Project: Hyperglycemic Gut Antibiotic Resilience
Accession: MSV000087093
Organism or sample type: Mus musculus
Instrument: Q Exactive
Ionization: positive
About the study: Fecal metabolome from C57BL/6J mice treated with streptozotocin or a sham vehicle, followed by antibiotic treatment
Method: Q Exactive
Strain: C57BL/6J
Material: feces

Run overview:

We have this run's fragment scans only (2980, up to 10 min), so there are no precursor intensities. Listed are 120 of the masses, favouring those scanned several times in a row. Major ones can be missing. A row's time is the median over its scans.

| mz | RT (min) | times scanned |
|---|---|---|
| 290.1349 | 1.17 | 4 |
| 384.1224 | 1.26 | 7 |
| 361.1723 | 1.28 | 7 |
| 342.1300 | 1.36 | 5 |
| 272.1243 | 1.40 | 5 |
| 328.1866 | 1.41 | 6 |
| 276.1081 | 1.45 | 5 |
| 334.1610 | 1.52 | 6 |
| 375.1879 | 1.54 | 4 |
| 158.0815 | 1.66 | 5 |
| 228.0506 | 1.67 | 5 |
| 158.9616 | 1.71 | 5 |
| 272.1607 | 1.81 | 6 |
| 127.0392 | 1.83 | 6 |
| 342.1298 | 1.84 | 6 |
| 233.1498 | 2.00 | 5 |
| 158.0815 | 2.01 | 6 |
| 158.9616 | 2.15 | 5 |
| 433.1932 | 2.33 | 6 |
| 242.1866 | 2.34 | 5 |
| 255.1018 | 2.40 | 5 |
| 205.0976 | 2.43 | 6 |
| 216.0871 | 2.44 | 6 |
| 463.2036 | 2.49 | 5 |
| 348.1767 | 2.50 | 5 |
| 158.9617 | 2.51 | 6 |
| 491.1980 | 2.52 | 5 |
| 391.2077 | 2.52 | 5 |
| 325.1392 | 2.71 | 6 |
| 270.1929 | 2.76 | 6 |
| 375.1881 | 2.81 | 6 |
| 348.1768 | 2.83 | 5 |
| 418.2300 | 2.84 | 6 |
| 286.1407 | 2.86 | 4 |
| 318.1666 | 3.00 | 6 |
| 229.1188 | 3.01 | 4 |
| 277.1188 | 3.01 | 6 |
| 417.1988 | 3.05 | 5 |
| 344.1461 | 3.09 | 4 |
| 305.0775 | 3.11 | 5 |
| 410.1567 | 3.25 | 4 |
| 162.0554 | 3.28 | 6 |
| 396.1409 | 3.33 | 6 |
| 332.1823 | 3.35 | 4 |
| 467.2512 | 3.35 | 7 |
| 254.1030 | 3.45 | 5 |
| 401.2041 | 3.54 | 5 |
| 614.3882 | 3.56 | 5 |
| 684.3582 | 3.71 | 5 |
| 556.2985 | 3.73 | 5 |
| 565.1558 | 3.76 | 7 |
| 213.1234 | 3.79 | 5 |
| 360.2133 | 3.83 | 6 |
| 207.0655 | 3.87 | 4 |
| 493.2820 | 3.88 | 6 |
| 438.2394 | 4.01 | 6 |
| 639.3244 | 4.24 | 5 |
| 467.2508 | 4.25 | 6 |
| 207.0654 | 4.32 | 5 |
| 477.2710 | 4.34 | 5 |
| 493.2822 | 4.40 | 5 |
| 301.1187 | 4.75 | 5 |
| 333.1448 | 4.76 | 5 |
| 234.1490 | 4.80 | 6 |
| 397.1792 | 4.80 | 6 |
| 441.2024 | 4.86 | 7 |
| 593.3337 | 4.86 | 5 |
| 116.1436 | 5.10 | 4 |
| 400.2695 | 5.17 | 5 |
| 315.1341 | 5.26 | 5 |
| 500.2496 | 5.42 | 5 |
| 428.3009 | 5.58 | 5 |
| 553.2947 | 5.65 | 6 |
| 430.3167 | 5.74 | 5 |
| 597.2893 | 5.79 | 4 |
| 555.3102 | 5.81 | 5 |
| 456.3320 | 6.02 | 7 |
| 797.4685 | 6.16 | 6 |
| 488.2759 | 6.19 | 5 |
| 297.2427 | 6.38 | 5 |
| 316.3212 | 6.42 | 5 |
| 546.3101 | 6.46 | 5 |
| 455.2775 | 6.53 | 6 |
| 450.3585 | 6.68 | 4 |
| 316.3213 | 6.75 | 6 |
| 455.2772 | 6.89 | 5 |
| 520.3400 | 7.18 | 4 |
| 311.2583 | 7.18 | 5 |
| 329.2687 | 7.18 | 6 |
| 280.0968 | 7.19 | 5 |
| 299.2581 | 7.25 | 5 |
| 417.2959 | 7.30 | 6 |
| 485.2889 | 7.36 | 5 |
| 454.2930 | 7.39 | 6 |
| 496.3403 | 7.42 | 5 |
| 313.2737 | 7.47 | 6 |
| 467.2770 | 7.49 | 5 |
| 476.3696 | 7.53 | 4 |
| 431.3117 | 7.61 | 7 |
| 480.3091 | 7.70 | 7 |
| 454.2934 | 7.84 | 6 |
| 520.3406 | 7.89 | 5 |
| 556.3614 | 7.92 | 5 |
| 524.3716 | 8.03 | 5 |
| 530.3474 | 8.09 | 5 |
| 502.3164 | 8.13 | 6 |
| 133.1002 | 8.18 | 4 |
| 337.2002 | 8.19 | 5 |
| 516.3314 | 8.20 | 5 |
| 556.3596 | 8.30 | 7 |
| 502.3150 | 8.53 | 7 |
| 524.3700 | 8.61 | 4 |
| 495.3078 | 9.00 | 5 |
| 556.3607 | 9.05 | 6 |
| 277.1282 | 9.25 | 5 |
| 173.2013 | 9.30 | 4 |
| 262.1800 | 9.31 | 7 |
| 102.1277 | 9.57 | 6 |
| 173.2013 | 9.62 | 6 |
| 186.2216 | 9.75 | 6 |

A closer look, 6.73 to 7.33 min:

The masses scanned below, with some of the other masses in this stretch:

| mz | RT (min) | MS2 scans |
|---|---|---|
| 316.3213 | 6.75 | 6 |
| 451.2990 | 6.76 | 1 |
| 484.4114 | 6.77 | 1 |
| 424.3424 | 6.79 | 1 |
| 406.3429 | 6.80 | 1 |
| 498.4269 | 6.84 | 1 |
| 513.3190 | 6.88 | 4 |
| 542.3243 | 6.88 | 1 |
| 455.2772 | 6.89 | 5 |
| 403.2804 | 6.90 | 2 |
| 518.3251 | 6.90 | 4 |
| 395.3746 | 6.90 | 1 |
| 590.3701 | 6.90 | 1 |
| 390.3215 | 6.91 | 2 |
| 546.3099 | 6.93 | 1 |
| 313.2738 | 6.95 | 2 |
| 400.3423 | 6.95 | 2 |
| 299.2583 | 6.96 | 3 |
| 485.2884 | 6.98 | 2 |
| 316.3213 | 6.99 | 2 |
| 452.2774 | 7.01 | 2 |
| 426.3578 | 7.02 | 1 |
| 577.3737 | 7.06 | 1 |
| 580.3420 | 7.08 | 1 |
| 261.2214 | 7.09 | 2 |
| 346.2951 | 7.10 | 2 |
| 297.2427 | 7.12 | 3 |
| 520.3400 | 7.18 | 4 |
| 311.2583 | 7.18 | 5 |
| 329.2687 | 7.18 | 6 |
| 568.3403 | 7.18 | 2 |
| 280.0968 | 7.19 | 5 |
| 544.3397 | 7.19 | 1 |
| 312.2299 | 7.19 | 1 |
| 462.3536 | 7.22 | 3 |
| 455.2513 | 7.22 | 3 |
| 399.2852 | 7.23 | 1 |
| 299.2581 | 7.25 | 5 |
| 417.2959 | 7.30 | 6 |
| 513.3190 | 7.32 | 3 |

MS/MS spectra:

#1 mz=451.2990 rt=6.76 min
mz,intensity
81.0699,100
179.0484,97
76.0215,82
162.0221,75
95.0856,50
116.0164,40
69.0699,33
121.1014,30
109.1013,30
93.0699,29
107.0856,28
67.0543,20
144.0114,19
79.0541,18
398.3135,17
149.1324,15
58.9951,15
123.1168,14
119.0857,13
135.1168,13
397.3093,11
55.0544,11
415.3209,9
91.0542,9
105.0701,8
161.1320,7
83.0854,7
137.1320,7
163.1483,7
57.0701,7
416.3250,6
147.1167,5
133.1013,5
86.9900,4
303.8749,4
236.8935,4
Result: C25H43N2O3S+; most likely C25H42N2O3S as [M+H]+. No structure assigned. (p = 0.79). Class: Carboxylic acids and derivatives.
Fragment ions:
163.1483 C12H19+
162.0221 C5H8NO3S+
161.1320 C12H17+
149.1324 C11H17+
147.1167 C11H15+
144.0114 C5H6NO2S+
137.1320 C10H17+
135.1168 C10H15+
133.1013 C10H13+
123.1168 C9H15+
121.1014 C9H13+
119.0857 C9H11+
116.0164 C4H6NOS+
109.1013 C8H13+
107.0856 C8H11+
105.0701 C8H9+
95.0856 C7H11+
93.0699 C7H9+
91.0542 C7H7+
86.9900 C3H3OS+
83.0854 C6H11+
81.0699 C6H9+
79.0541 C6H7+
76.0215 C2H6NS+
69.0699 C5H9+
67.0543 C5H7+
58.9951 C2H3S+
57.0701 C4H9+
55.0544 C4H7+
Possible structures for C25H42N2O3S [M+H]+ (probability):
S-[(2E,6E,10E)-geranylgeranyl]-cysteinylglycine, CC(C)=CCCC(C)=CCCC(C)=CCCC(C)=CCSCC(N)C(=O)NCC(=O)O (47%)
other (53%)

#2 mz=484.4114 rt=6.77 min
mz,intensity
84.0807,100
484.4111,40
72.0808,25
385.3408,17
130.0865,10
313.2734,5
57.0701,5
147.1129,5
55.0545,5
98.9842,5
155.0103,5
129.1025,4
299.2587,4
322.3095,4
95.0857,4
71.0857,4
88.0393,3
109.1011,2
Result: C27H54N3O4+; most likely C27H53N3O4 as [M+H]+. No structure assigned. (p = 0.99). Class: Carboxylic acids and derivatives.
Fragment ions:
484.4111 C27H54N3O4+ precursor
322.3095 C21H40NO+
313.2734 C19H37O3+
299.2587 C18H35O3+
147.1129 C6H15N2O2+
130.0865 C6H12NO2+
129.1025 C6H13N2O+
84.0807 C5H10N+
72.0808 C4H10N+
57.0701 C4H9+
55.0545 C4H7+

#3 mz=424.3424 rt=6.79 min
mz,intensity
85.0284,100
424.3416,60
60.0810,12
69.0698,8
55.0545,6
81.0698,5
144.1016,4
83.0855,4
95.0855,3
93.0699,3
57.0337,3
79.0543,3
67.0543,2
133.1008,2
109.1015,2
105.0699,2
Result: The ion is C25H46NO4+. (p = 1.00).
Fragment ions:
424.3416 C25H46NO4+ precursor
85.0284 C4H5O2+
81.0698 C6H9+
69.0698 C5H9+
60.0810 C3H10N+
55.0545 C4H7+

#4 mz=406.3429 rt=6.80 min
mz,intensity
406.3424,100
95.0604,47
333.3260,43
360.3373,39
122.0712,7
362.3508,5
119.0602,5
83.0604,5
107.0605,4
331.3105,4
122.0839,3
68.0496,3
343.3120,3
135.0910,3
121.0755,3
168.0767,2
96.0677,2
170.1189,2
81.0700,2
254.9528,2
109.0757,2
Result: C24H44N3O2+; most likely C24H43N3O2 as [M+H]+. No structure assigned. (p = 0.93).
Fragment ions:
406.3424 C24H44N3O2+ precursor
360.3373 C23H42N3+ loss of CH2O2
343.3120 C23H39N2+ loss of CH5NO2
333.3260 C22H41N2+ loss of C2H3NO2
331.3105 C22H39N2+ loss of C2H5NO2
168.0767 C7H10N3O2+
135.0910 C8H11N2+
122.0712 C6H8N3+
121.0755 C7H9N2+
119.0602 C7H7N2+
107.0605 C6H7N2+
95.0604 C5H7N2+
83.0604 C4H7N2+
81.0700 C6H9+
68.0496 C4H6N+
Possible structures for C24H43N3O2 [M+H]+ (probability):
CCCCCCCCCCCCCCCCCC1NC(C(=O)O)Cc2[nH]cnc21 (in silico) (17%)
other (83%)

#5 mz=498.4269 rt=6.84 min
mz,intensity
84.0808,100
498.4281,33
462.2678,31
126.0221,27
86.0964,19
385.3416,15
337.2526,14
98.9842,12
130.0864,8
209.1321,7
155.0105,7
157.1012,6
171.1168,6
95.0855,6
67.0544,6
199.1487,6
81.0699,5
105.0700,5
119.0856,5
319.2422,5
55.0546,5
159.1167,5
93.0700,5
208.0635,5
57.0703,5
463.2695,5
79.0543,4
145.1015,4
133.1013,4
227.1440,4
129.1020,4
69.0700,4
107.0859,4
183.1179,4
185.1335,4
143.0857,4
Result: C28H56N3O4+; most likely C28H55N3O4 as [M+H]+. No structure assigned. (p = 0.98).
Fragment ions:
498.4281 C28H56N3O4+ precursor
385.3416 C22H45N2O3+
227.1440 C16H19O+
209.1321 C16H17+
199.1487 C15H19+
171.1168 C13H15+
159.1167 C12H15+
157.1012 C12H13+
145.1015 C11H13+
133.1013 C10H13+
130.0864 C6H12NO2+
119.0856 C9H11+
105.0700 C8H9+
95.0855 C7H11+
93.0700 C7H9+
86.0964 C5H12N+
84.0808 C5H10N+
81.0699 C6H9+
79.0543 C6H7+
67.0544 C5H7+
57.0703 C4H9+
55.0546 C4H7+

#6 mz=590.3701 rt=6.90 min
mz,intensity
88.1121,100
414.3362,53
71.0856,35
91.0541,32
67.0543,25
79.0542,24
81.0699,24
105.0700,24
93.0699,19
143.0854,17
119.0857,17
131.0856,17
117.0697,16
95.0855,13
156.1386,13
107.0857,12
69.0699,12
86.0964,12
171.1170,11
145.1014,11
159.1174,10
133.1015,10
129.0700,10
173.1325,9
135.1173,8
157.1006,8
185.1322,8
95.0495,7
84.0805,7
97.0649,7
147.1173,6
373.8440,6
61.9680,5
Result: Mass differences fit C6H8O6 to 414.3362. Ranked ion formulas (unconfirmed): C33H52NO8+ 0.77. If C33H52NO8+: peaks explained: 414.3362 C27H44NO2+, 185.1322 C14H17+, 173.1325 C13H17+, 171.1170 C13H15+, 159.1174 C12H15+, 157.1006 C12H13+, 156.1386 C9H18NO+, 147.1173 C11H15+, 145.1014 C11H13+, 143.0854 C11H11+, 135.1173 C10H15+, 133.1015 C10H13+, 131.0856 C10H11+, 129.0700 C10H9+, 119.0857 C9H11+, 117.0697 C9H9+, 107.0857 C8H11+, 105.0700 C8H9+, 97.0649 C6H9O+, 95.0855 C7H11+, 95.0495 C6H7O+, 93.0699 C7H9+, 91.0541 C7H7+, 81.0699 C6H9+, 79.0542 C6H7+, 71.0856 C5H11+, 69.0699 C5H9+, 67.0543 C5H7+. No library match.

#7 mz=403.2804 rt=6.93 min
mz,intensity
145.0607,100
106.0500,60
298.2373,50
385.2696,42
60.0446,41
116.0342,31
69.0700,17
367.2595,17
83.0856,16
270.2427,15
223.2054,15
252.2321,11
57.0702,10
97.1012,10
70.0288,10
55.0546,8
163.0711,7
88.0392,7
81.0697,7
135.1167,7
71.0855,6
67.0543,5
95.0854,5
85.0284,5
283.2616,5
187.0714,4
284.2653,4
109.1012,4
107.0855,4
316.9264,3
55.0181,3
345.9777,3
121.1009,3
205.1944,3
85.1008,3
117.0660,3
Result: C20H39N2O6+; most likely C20H38N2O6 as [M+H]+. No structure assigned. (p = 0.98).
Fragment ions:
385.2696 C20H37N2O5+ loss of H2O
367.2595 C20H35N2O4+ loss of 2 H2O
298.2373 C17H32NO3+
270.2427 C16H32NO2+
252.2321 C16H30NO+
223.2054 C15H27O+
187.0714 C7H11N2O4+
163.0711 C5H11N2O4+
145.0607 C5H9N2O3+
135.1167 C10H15+
116.0342 C4H6NO3+
106.0500 C3H8NO3+
97.1012 C7H13+
95.0854 C7H11+
88.0392 C3H6NO2+
85.0284 C4H5O2+
83.0856 C6H11+
81.0697 C6H9+
71.0855 C5H11+
70.0288 C3H4NO+
69.0700 C5H9+
67.0543 C5H7+
60.0446 C2H6NO+
57.0702 C4H9+
55.0546 C4H7+
Possible structures for C20H38N2O6 [M+H]+ (probability):
CC(C)CCCCCCCCCC(O)CC(=O)NCC(=O)NC(CO)C(=O)O (in silico) (12%)
CCCCCCCCCCCCC(O)CC(=O)NCC(=O)NC(CO)C(=O)O (in silico) (6%)
other (82%)

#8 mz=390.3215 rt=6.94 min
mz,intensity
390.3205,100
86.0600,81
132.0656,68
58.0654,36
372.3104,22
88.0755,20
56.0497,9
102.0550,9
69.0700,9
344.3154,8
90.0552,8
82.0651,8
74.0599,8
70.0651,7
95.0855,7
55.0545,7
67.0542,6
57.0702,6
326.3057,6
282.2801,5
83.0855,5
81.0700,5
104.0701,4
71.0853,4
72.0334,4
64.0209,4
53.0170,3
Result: C21H44NO5+; most likely C21H43NO5 as [M+H]+. No structure assigned. (p = 0.96).
Fragment ions:
390.3205 C21H44NO5+ precursor
372.3104 C21H42NO4+ loss of H2O
344.3154 C20H42NO3+ loss of CH2O2
326.3057 C20H40NO2+ loss of CH2O2 + H2O
282.2801 C18H36NO+
132.0656 C5H10NO3+
104.0701 C4H10NO2+
102.0550 C4H8NO2+
95.0855 C7H11+
90.0552 C3H8NO2+
88.0755 C4H10NO+
86.0600 C4H8NO+
83.0855 C6H11+
82.0651 C5H8N+
81.0700 C6H9+
74.0599 C3H8NO+
71.0853 C5H11+
70.0651 C4H8N+
69.0700 C5H9+
67.0542 C5H7+
58.0654 C3H8N+
57.0702 C4H9+
56.0497 C3H6N+
55.0545 C4H7+

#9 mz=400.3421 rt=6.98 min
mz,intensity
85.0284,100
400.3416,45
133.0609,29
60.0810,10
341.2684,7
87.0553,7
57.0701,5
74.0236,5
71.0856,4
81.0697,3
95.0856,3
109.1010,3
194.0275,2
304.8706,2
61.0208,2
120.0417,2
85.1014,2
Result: Level 3: CAR 16:0 | C23H45NO4 | [M+H]+.
Fragment ions:
400.3416 C23H46NO4+ precursor
341.2684 C20H37O4+ loss of C3H9N
85.0284 C4H5O2+
74.0236 C2H4NO2+
71.0856 C5H11+
60.0810 C3H10N+
57.0701 C4H9+

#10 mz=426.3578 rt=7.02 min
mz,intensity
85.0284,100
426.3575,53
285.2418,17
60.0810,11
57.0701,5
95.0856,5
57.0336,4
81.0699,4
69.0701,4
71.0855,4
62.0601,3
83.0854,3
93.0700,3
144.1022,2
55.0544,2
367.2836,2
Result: The ion is C25H48NO4+. (p = 1.00).
Fragment ions:
426.3575 C25H48NO4+ precursor
285.2418 C17H33O3+
95.0856 C7H11+
85.0284 C4H5O2+
60.0810 C3H10N+
57.0701 C4H9+

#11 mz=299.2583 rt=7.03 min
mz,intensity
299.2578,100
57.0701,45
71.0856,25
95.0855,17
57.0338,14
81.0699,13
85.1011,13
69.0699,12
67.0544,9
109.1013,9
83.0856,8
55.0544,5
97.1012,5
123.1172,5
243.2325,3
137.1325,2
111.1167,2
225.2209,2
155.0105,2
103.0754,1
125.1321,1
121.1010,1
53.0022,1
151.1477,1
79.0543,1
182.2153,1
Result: The ion is C18H35O3+. (p = 1.00).
Fragment ions:
299.2578 C18H35O3+ precursor
243.2325 C15H31O2+ loss of C3H4O
225.2209 C15H29O+ loss of C3H6O2
137.1325 C10H17+
123.1172 C9H15+
111.1167 C8H15+
109.1013 C8H13+
97.1012 C7H13+
95.0855 C7H11+
85.1011 C6H13+
83.0856 C6H11+
81.0699 C6H9+
71.0856 C5H11+
69.0699 C5H9+
67.0544 C5H7+
57.0701 C4H9+
57.0338 C3H5O+
55.0544 C4H7+

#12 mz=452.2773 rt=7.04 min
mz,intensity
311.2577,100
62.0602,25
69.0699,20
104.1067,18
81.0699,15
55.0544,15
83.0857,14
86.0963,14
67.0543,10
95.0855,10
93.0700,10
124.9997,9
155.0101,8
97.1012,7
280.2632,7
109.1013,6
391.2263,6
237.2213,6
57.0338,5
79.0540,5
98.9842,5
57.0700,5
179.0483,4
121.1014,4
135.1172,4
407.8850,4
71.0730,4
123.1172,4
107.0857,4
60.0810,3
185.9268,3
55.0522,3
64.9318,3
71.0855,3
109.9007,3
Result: lysophosphatidylethanolamine; LPE 16:1; C21H42NO7P; [M+H]+.
Fragment ions:
311.2577 C19H35O3+
280.2632 C18H34NO+
237.2213 C16H29O+
179.0483 C13H7O+
155.0101 C3H8O5P+
135.1172 C10H15+
121.1014 C9H13+
109.1013 C8H13+
98.9842 H4O4P+
97.1012 C7H13+
95.0855 C7H11+
93.0700 C7H9+
83.0857 C6H11+
81.0699 C6H9+
79.0540 C6H7+
69.0699 C5H9+
67.0543 C5H7+
62.0602 C2H8NO+
57.0700 C4H9+
57.0338 C3H5O+
55.0544 C4H7+

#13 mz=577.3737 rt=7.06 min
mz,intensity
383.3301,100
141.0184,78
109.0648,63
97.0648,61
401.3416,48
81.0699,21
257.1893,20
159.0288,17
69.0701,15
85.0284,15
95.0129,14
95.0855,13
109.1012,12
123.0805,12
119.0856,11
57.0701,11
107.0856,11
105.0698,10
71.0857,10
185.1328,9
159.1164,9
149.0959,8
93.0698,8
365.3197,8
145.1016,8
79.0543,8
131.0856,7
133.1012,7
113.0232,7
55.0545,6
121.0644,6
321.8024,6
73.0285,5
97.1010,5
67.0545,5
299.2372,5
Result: C33H53O8+; most likely C33H52O8 as [M+H]+. No structure assigned. (p = 0.93).
Fragment ions:
401.3416 C27H45O2+
383.3301 C27H43O+
365.3197 C27H41+
299.2372 C21H31O+
257.1893 C18H25O+
185.1328 C14H17+
159.1164 C12H15+
159.0288 C6H7O5+
149.0959 C10H13O+
145.1016 C11H13+
141.0184 C6H5O4+
133.1012 C10H13+
131.0856 C10H11+
123.0805 C8H11O+
121.0644 C8H9O+
119.0856 C9H11+
113.0232 C5H5O3+
109.1012 C8H13+
109.0648 C7H9O+
107.0856 C8H11+
105.0698 C8H9+
97.1010 C7H13+
97.0648 C6H9O+
95.0855 C7H11+
95.0129 C5H3O2+
93.0698 C7H9+
85.0284 C4H5O2+
81.0699 C6H9+
79.0543 C6H7+
73.0285 C3H5O2+
71.0857 C5H11+
69.0701 C5H9+
67.0545 C5H7+
57.0701 C4H9+
55.0545 C4H7+

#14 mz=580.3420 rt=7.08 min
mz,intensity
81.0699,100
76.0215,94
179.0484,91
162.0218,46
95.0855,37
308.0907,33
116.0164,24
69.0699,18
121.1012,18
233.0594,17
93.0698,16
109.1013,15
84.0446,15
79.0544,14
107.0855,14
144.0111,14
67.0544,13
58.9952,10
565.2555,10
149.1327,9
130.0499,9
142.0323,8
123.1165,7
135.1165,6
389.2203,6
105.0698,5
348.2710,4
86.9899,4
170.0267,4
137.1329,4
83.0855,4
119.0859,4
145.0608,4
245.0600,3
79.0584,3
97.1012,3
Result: C30H50N3O6S+; most likely C30H49N3O6S as [M+H]+. No structure assigned. (p = 0.88).
Fragment ions:
348.2710 C22H38NS+
170.0267 C7H8NO2S+
162.0218 C5H8NO3S+
149.1327 C11H17+
144.0111 C5H6NO2S+
142.0323 C6H8NOS+
137.1329 C10H17+
135.1165 C10H15+
130.0499 C5H8NO3+
123.1165 C9H15+
121.1012 C9H13+
116.0164 C4H6NOS+
109.1013 C8H13+
107.0855 C8H11+
105.0698 C8H9+
95.0855 C7H11+
93.0698 C7H9+
86.9899 C3H3OS+
84.0446 C4H6NO+
83.0855 C6H11+
81.0699 C6H9+
79.0544 C6H7+
76.0215 C2H6NS+
69.0699 C5H9+
67.0544 C5H7+
58.9952 C2H3S+
Possible structures for C30H49N3O6S [M+H]+ (probability):
CC(C)=CCCC(C)=CCCC(C)=CCCC(C)=CCSCC(NC(=O)CCC(N)C(=O)O)C(=O)NCC(=O)O (47%)
CC(C)=CCCC(C)=CCCC(C)=CCCC(C)=CCNC(CCC(=O)NC(CS)C(=O)NCC(=O)O)C(=O)O (14%)
other (39%)

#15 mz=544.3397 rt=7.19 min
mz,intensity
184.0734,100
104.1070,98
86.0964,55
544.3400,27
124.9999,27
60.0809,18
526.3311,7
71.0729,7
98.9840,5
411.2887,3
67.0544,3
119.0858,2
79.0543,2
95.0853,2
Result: Lipid: LPC 20:4 (C28H50NO7P, [M+H]+).
Fragment ions:
544.3400 C28H51NO7P+ precursor
526.3311 C28H49NO6P+ loss of H2O
184.0734 C5H15NO4P+
124.9999 C2H6O4P+
104.1070 C5H14NO+
98.9840 H4O4P+
86.0964 C5H12N+
60.0809 C3H10N+

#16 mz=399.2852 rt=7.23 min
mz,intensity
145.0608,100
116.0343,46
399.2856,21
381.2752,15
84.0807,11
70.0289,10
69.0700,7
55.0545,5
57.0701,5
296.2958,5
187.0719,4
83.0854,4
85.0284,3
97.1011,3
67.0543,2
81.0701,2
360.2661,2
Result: The ion is C21H39N2O5+. (p = 0.92).
Fragment ions:
399.2856 C21H39N2O5+ precursor
381.2752 C21H37N2O4+ loss of H2O
296.2958 C19H38NO+
187.0719 C7H11N2O4+
145.0608 C5H9N2O3+
116.0343 C4H6NO3+
84.0807 C5H10N+
83.0854 C6H11+
70.0289 C3H4NO+
69.0700 C5H9+
57.0701 C4H9+
55.0545 C4H7+

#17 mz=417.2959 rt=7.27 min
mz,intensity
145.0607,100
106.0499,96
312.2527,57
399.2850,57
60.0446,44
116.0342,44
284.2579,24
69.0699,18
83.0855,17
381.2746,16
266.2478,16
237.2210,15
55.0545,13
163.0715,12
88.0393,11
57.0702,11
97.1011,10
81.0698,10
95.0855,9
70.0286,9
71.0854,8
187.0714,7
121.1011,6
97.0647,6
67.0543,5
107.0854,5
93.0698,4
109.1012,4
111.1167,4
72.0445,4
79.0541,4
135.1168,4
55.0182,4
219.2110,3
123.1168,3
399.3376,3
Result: C21H41N2O6+; most likely C21H40N2O6 as [M+H]+. No structure assigned. (p = 0.98).
Fragment ions:
399.2850 C21H39N2O5+ loss of H2O
381.2746 C21H37N2O4+ loss of 2 H2O
312.2527 C18H34NO3+
284.2579 C17H34NO2+
266.2478 C17H32NO+
237.2210 C16H29O+
187.0714 C7H11N2O4+
163.0715 C5H11N2O4+
145.0607 C5H9N2O3+
121.1011 C9H13+
116.0342 C4H6NO3+
111.1167 C8H15+
109.1012 C8H13+
107.0854 C8H11+
106.0499 C3H8NO3+
97.1011 C7H13+
97.0647 C6H9O+
95.0855 C7H11+
93.0698 C7H9+
88.0393 C3H6NO2+
83.0855 C6H11+
81.0698 C6H9+
71.0854 C5H11+
70.0286 C3H4NO+
69.0699 C5H9+
67.0543 C5H7+
60.0446 C2H6NO+
57.0702 C4H9+
55.0545 C4H7+
Possible structures for C21H40N2O6 [M+H]+ (probability):
CCCCCCCCCCCCCC(O)CC(=O)NCC(=O)NC(CO)C(=O)O (in silico) (15%)
CC(C)CCCCCCCCCCC(O)CC(=O)NCC(=O)NC(CO)C(=O)O (in silico) (6%)
other (79%)

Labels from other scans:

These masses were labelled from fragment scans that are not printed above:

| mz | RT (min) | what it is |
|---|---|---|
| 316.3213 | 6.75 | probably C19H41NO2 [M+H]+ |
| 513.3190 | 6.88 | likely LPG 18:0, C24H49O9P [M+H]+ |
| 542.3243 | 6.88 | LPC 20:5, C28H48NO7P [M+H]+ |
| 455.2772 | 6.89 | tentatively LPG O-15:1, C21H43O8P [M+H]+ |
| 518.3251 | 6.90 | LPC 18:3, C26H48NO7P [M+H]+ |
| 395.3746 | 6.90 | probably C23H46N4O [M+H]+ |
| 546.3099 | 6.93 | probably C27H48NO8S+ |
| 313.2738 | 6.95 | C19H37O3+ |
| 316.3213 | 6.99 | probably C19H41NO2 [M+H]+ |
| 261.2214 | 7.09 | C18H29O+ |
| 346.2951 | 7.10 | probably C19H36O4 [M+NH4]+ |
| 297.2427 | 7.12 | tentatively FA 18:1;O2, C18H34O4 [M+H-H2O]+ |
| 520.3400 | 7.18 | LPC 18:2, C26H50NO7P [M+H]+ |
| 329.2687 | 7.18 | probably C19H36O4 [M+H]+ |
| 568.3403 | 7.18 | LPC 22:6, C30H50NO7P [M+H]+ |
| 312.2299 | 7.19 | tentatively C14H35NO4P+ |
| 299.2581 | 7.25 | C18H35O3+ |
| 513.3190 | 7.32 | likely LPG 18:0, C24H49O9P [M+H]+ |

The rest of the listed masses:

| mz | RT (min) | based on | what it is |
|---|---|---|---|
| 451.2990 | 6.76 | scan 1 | probably C25H42N2O3S [M+H]+ |
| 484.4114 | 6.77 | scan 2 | probably C27H53N3O4 [M+H]+ |
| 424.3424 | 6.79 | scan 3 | C25H46NO4+ |
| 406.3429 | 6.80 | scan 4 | probably C24H43N3O2 [M+H]+ |
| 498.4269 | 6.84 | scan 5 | probably C28H55N3O4 [M+H]+ |
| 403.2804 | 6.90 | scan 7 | probably C20H38N2O6 [M+H]+ |
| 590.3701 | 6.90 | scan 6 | unknown |
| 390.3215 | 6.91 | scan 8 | probably C21H43NO5 [M+H]+ |
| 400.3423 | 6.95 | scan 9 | CAR 16:0, C23H45NO4 [M+H]+ |
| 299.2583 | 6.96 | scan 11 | C18H35O3+ |
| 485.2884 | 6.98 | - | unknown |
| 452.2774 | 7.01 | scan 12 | LPE 16:1, C21H42NO7P [M+H]+ |
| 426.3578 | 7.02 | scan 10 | C25H48NO4+ |
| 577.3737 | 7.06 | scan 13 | probably C33H52O8 [M+H]+ |
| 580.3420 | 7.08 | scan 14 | probably C30H49N3O6S [M+H]+ |
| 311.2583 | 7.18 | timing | probably [M+H-H2O]+ of the molecule that gives 329.2687 (C19H36O4) |
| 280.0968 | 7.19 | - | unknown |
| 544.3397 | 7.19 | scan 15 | LPC 20:4, C28H50NO7P [M+H]+ |
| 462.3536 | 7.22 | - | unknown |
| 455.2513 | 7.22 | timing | probably [M+K]+ of the molecule that gives 417.2959 (C21H40N2O6) |
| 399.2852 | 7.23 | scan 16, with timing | probably [M+H-H2O]+ of the molecule that gives 417.2959 (C21H40N2O6) |
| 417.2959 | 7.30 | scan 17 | probably C21H40N2O6 [M+H]+ |

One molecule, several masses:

- At 7.18 min, 2 masses probably come from one molecule, C19H36O4: 329.2687 [M+H]+ and 311.2583 [M+H-H2O]+.
- At 7.30 min, 3 masses probably come from one molecule, C21H40N2O6: 417.2959 [M+H]+, 455.2513 [M+K]+ and 399.2852 [M+H-H2O]+.